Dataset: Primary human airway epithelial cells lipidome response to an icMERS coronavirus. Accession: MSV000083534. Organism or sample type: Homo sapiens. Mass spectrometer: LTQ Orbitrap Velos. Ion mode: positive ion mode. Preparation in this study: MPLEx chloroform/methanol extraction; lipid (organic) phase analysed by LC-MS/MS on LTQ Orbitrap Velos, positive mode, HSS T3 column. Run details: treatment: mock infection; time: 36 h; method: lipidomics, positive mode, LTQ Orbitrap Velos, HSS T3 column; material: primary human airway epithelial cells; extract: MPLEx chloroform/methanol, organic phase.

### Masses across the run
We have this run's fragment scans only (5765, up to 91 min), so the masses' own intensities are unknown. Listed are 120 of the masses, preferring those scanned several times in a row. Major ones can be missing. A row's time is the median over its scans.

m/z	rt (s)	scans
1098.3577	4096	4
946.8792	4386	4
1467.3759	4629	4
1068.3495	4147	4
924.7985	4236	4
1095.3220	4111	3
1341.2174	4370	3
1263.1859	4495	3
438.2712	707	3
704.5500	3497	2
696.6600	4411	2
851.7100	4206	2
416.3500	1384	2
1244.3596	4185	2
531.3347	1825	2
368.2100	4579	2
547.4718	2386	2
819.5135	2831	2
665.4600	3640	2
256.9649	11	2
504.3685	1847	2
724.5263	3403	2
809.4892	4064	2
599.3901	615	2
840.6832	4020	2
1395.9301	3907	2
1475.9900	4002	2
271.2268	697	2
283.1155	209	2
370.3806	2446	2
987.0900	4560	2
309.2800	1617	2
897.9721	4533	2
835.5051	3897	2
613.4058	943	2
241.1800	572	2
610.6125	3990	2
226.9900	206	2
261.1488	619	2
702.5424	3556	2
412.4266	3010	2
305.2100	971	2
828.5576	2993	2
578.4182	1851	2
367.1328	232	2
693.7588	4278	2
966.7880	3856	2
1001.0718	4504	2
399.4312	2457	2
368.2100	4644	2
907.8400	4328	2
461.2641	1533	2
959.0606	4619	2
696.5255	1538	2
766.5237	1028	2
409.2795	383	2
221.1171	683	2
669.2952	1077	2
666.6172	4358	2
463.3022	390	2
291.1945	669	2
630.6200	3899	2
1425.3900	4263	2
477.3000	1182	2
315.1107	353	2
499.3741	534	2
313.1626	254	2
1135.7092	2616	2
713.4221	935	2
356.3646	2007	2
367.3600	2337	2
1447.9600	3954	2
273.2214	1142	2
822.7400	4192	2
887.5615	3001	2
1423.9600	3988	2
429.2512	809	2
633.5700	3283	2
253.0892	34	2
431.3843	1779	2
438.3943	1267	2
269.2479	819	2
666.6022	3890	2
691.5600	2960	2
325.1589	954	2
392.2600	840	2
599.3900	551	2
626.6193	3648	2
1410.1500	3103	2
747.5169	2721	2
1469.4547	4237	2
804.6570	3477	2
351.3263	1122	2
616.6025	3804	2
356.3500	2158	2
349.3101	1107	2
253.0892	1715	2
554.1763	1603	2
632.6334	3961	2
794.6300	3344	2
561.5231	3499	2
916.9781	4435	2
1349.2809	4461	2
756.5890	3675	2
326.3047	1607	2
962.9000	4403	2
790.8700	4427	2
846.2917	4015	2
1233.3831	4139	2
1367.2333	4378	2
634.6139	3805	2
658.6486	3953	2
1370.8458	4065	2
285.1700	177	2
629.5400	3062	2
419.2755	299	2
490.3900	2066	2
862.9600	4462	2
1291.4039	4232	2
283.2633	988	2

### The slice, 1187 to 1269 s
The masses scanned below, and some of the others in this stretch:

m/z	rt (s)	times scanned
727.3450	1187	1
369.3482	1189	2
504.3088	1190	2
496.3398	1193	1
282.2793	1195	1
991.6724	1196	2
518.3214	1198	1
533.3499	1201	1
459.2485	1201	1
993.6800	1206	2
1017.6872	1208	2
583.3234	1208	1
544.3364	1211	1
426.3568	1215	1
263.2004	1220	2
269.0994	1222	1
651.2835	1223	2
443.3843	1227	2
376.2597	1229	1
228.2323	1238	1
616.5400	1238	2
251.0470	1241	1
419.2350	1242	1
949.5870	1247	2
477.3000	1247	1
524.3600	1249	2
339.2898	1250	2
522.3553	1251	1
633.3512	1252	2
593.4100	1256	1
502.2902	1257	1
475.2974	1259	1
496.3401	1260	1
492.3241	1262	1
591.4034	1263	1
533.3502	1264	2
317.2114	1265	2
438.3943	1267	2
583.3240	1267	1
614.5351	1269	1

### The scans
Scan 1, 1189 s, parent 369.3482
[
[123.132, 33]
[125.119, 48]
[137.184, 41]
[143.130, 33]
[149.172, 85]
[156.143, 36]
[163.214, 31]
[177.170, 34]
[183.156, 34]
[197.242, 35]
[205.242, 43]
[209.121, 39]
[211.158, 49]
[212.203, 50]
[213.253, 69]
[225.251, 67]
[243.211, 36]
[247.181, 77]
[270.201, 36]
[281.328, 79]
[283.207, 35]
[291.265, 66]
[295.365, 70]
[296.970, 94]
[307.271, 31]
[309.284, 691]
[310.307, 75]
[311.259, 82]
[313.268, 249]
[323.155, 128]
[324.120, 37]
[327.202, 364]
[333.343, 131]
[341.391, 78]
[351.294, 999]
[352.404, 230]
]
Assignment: Tentative composition C22H45N2O2+. This ion alone may not settle the call. Much of the strong signal is not assigned to this ion.

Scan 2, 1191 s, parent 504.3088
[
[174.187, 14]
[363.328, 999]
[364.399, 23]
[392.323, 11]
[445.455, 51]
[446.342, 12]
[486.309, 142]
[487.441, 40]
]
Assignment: Ion formula C25H47NO7P+; adduct and structure open. Confidence 0.95. Class: Glycerophospholipids. This scan alone may not settle the call.

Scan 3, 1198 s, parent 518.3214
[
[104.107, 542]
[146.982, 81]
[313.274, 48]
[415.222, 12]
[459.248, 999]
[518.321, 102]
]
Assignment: Precursor loses C3H9N to 459.248. Fragments: 459.248 C21H41NaO7P+, 313.274 C19H37O3+, 146.982 C2H5NaO4P+, 104.107 C5H14NO+. Likely the lipid LPC 16:0 (C24H50NO7P, [M+Na]+). Confidence 0.73.

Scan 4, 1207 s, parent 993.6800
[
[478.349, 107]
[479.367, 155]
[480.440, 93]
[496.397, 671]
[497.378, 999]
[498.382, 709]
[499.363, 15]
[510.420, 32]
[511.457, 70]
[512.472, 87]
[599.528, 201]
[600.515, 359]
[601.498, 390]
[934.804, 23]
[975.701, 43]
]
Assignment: Tentative composition C48H101N2O14P2+. The selected precursor is its M+2 isotope peak. Confidence 0.61.

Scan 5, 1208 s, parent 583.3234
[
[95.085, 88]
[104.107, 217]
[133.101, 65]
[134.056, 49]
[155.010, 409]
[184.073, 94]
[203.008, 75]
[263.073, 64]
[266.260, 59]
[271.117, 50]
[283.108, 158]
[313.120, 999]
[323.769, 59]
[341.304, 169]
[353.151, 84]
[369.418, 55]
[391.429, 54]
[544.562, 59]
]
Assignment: Fragments with one fitting formula: 104.107 C5H14NO+, 95.085 C7H11+. Often a marker: 104.107 (choline); isomers are possible.

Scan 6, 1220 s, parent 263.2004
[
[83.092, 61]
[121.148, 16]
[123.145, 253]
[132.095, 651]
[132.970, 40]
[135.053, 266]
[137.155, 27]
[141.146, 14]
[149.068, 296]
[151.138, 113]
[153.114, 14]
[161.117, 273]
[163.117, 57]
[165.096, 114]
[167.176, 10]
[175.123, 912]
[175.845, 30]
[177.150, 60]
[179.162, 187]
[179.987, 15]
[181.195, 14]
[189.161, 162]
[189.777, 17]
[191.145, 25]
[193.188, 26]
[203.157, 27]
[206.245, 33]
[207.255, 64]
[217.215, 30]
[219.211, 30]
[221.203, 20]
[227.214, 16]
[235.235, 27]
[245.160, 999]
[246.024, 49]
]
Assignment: Ion formula C17H27O2+; adduct and structure open. This scan alone may not settle the call. Much of the strong signal is not assigned to this ion.

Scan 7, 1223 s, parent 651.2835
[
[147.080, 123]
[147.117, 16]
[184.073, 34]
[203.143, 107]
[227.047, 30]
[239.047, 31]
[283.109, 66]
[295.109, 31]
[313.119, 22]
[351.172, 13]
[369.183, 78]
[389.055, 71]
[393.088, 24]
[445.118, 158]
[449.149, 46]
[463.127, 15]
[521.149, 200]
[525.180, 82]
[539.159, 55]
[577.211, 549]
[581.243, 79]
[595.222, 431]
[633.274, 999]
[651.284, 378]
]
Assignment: Precursor loses H2O to 633.274, C4H8 to 595.222.

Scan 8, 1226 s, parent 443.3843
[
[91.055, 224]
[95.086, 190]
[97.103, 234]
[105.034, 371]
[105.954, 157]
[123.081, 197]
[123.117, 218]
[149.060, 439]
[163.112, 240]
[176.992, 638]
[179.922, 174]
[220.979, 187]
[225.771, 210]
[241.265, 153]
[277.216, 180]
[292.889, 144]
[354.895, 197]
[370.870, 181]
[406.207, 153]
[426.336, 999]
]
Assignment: Fragments with one fitting formula: 163.112 C11H15O+, 123.117 C9H15+, 95.086 C7H11+, 91.055 C7H7+. Often a marker: 91.055 (benzyl or tropylium); isomers are possible.

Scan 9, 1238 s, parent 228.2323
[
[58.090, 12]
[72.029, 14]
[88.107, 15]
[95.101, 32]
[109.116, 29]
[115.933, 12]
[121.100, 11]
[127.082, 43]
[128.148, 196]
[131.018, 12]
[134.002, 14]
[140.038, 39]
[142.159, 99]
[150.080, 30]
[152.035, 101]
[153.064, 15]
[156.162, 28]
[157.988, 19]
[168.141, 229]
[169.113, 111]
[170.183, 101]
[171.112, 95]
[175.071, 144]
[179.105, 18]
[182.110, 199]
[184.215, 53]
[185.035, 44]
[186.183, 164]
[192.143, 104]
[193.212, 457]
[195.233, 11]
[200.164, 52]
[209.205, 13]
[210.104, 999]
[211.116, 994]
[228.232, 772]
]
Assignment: Tentative composition C14H30NO+. Much of the strong signal is not assigned to this ion.

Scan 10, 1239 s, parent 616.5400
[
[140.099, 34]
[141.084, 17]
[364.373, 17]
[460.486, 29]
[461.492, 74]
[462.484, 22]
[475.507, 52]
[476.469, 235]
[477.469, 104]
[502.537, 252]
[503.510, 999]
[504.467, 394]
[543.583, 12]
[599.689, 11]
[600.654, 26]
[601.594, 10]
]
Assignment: Reads as inorganic or metal-containing ion. This scan alone may not settle the call. Confidence 0.73.

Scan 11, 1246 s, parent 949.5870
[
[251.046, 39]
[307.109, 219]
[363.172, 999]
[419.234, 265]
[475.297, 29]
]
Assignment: Tentative composition C56H87O8P2+. Confidence 0.68.

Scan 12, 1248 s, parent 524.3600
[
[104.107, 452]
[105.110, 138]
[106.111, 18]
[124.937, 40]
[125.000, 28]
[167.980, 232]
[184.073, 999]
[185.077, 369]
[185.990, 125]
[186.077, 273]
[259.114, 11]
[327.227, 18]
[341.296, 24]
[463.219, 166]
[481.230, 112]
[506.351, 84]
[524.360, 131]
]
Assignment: Tentative composition C26H53NO7P+. The selected precursor is its M+2 isotope peak. Confidence 0.77.

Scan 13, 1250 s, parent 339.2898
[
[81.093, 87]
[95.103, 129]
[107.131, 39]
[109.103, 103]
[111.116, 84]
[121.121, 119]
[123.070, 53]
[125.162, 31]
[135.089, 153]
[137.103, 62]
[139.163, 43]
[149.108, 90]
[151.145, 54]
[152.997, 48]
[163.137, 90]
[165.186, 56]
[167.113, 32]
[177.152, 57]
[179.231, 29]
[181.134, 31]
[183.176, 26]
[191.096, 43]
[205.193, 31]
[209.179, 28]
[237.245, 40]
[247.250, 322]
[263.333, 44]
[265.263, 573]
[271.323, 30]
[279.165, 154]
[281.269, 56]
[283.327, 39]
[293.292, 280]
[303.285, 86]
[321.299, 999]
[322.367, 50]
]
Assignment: Ion formula C21H39O3+; adduct and structure open. This scan alone may not settle the call. Much of the strong signal is not assigned to this ion.

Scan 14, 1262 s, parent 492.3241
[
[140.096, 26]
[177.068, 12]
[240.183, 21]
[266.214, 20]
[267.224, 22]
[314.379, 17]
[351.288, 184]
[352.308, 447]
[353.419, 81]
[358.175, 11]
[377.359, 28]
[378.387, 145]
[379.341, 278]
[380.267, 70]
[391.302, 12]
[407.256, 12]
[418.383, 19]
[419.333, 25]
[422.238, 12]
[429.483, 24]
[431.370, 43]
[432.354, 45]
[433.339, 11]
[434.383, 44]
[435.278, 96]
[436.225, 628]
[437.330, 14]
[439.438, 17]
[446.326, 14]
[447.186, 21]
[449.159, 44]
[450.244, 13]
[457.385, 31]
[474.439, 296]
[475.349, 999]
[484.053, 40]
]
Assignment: Tentative composition C28H47NO4P+. This ion alone may not settle the call.

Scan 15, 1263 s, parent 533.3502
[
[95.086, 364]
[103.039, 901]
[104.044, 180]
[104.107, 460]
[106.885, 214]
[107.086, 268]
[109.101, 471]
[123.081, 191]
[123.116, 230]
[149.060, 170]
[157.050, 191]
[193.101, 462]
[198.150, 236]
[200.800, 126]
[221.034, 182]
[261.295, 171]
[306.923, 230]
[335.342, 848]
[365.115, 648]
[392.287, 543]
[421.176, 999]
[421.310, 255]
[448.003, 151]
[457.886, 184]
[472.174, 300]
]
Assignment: Fragments with one fitting formula: 109.101 C8H13+, 107.086 C8H11+, 104.107 C5H14NO+, 103.039 C4H7O3+, 95.086 C7H11+. Often a marker: 104.107 (choline); isomers are possible.

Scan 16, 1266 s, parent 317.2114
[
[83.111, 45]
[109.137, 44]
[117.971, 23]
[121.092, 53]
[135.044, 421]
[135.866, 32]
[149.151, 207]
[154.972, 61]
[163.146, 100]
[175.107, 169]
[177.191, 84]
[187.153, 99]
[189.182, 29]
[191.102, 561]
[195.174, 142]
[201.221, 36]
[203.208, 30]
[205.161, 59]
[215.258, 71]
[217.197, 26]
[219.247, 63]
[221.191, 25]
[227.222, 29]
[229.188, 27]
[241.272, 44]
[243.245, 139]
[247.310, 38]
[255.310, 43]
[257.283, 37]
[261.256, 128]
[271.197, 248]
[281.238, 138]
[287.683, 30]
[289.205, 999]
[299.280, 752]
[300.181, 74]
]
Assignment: Ion formula C20H29O3+; adduct and structure open. This scan alone may not settle the call. Much of the strong signal is not assigned to this ion.

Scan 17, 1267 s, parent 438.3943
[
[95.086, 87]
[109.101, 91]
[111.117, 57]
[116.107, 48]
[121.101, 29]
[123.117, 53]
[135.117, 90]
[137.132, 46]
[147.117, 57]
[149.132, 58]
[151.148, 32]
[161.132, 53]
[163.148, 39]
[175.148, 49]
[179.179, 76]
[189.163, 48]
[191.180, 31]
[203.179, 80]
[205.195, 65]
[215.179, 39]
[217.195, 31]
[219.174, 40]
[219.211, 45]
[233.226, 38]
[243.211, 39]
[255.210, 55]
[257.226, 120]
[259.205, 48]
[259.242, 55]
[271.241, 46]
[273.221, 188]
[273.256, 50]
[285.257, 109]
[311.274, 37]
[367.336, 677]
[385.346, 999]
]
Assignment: Assigned product ions: 385.346 C27H45O+, 367.336 C27H43+. Ion C27H52NO3+, likely [M+NH4]+ of C27H48O3; structure open. Confidence 0.80. Class: Steroids and steroid derivatives.
Chance of each structure for C27H48O3 [M+NH4]+:
Cholestane-3,5,6-triol, CC(C)CCCC(C)C1CCC2C3CC(O)C4(O)CC(O)CCC4(C)C3CCC12C 0.07
5beta-Cholestane-3beta,7alpha,25-triol, CC(CCCC(C)(C)O)C1CCC2C3C(O)CC4CC(O)CCC4(C)C3CCC12C 0.04
5beta-cholestane-3alpha,7alpha,12alpha-triol, CC(C)CCCC(C)C1CCC2C3C(O)CC4CC(O)CCC4(C)C3CC(O)C12C 0.04
not listed 0.85

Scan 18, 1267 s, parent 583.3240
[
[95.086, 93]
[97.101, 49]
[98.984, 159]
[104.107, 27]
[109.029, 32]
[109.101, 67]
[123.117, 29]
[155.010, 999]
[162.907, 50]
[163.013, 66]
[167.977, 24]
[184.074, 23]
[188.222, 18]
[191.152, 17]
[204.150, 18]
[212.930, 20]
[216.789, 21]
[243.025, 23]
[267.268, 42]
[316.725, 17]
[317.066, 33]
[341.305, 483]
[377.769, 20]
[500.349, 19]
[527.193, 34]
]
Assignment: Likely the lipid LPI 18:0 (C27H53O12P, [M+H-H2O]+). Confidence 0.77.

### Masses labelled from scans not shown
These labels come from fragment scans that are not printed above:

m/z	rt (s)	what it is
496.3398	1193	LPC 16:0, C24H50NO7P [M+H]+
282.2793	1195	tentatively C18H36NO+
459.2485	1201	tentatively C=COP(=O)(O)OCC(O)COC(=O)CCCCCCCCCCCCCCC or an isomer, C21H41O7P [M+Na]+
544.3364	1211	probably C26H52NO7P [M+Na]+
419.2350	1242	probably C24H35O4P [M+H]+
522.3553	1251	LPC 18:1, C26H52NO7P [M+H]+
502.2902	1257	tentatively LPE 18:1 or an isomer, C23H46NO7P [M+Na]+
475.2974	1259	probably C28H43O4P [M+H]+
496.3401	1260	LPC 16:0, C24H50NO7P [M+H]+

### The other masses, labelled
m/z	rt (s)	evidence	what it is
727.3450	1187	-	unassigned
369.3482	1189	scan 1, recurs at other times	tentatively C22H45N2O2+ (the spectrum may be mixed) (perhaps background, or a peak's tail)
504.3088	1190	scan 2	probably C25H47NO7P+
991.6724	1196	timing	probably [2M+H]+ of the molecule that gives 518.3214 (likely LPC 16:0)
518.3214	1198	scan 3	likely LPC 16:0, C24H50NO7P [M+Na]+
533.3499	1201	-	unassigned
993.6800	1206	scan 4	perhaps an isotope peak of C48H101N2O14P2+
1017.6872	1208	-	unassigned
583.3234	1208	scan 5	unassigned
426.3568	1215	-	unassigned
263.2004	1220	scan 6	probably C17H27O2+ (the spectrum may be mixed)
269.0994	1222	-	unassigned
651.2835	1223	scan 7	unassigned
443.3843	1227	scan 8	unassigned
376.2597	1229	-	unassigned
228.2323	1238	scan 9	tentatively C14H30NO+ (the spectrum may be mixed)
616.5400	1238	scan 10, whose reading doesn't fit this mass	unassigned
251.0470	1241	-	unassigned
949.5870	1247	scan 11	tentatively C56H87O8P2+
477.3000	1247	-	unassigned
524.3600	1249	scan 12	perhaps an isotope peak of C26H53NO7P+
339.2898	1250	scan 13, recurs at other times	probably C21H39O3+ (the spectrum may be mixed) (perhaps background, or a peak's tail)
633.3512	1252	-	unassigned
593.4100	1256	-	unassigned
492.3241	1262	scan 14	tentatively C28H47NO4P+
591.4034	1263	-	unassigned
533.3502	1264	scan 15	unassigned
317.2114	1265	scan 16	probably C20H29O3+ (the spectrum may be mixed)
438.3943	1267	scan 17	probably C27H48O3 [M+NH4]+
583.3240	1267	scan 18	likely LPI 18:0, C27H53O12P [M+H-H2O]+
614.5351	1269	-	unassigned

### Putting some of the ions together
- At 1198 s, 2 masses probably come from one molecule, likely LPC 16:0 (C24H50NO7P): 518.3214 [M+Na]+ and 991.6724 [2M+H]+.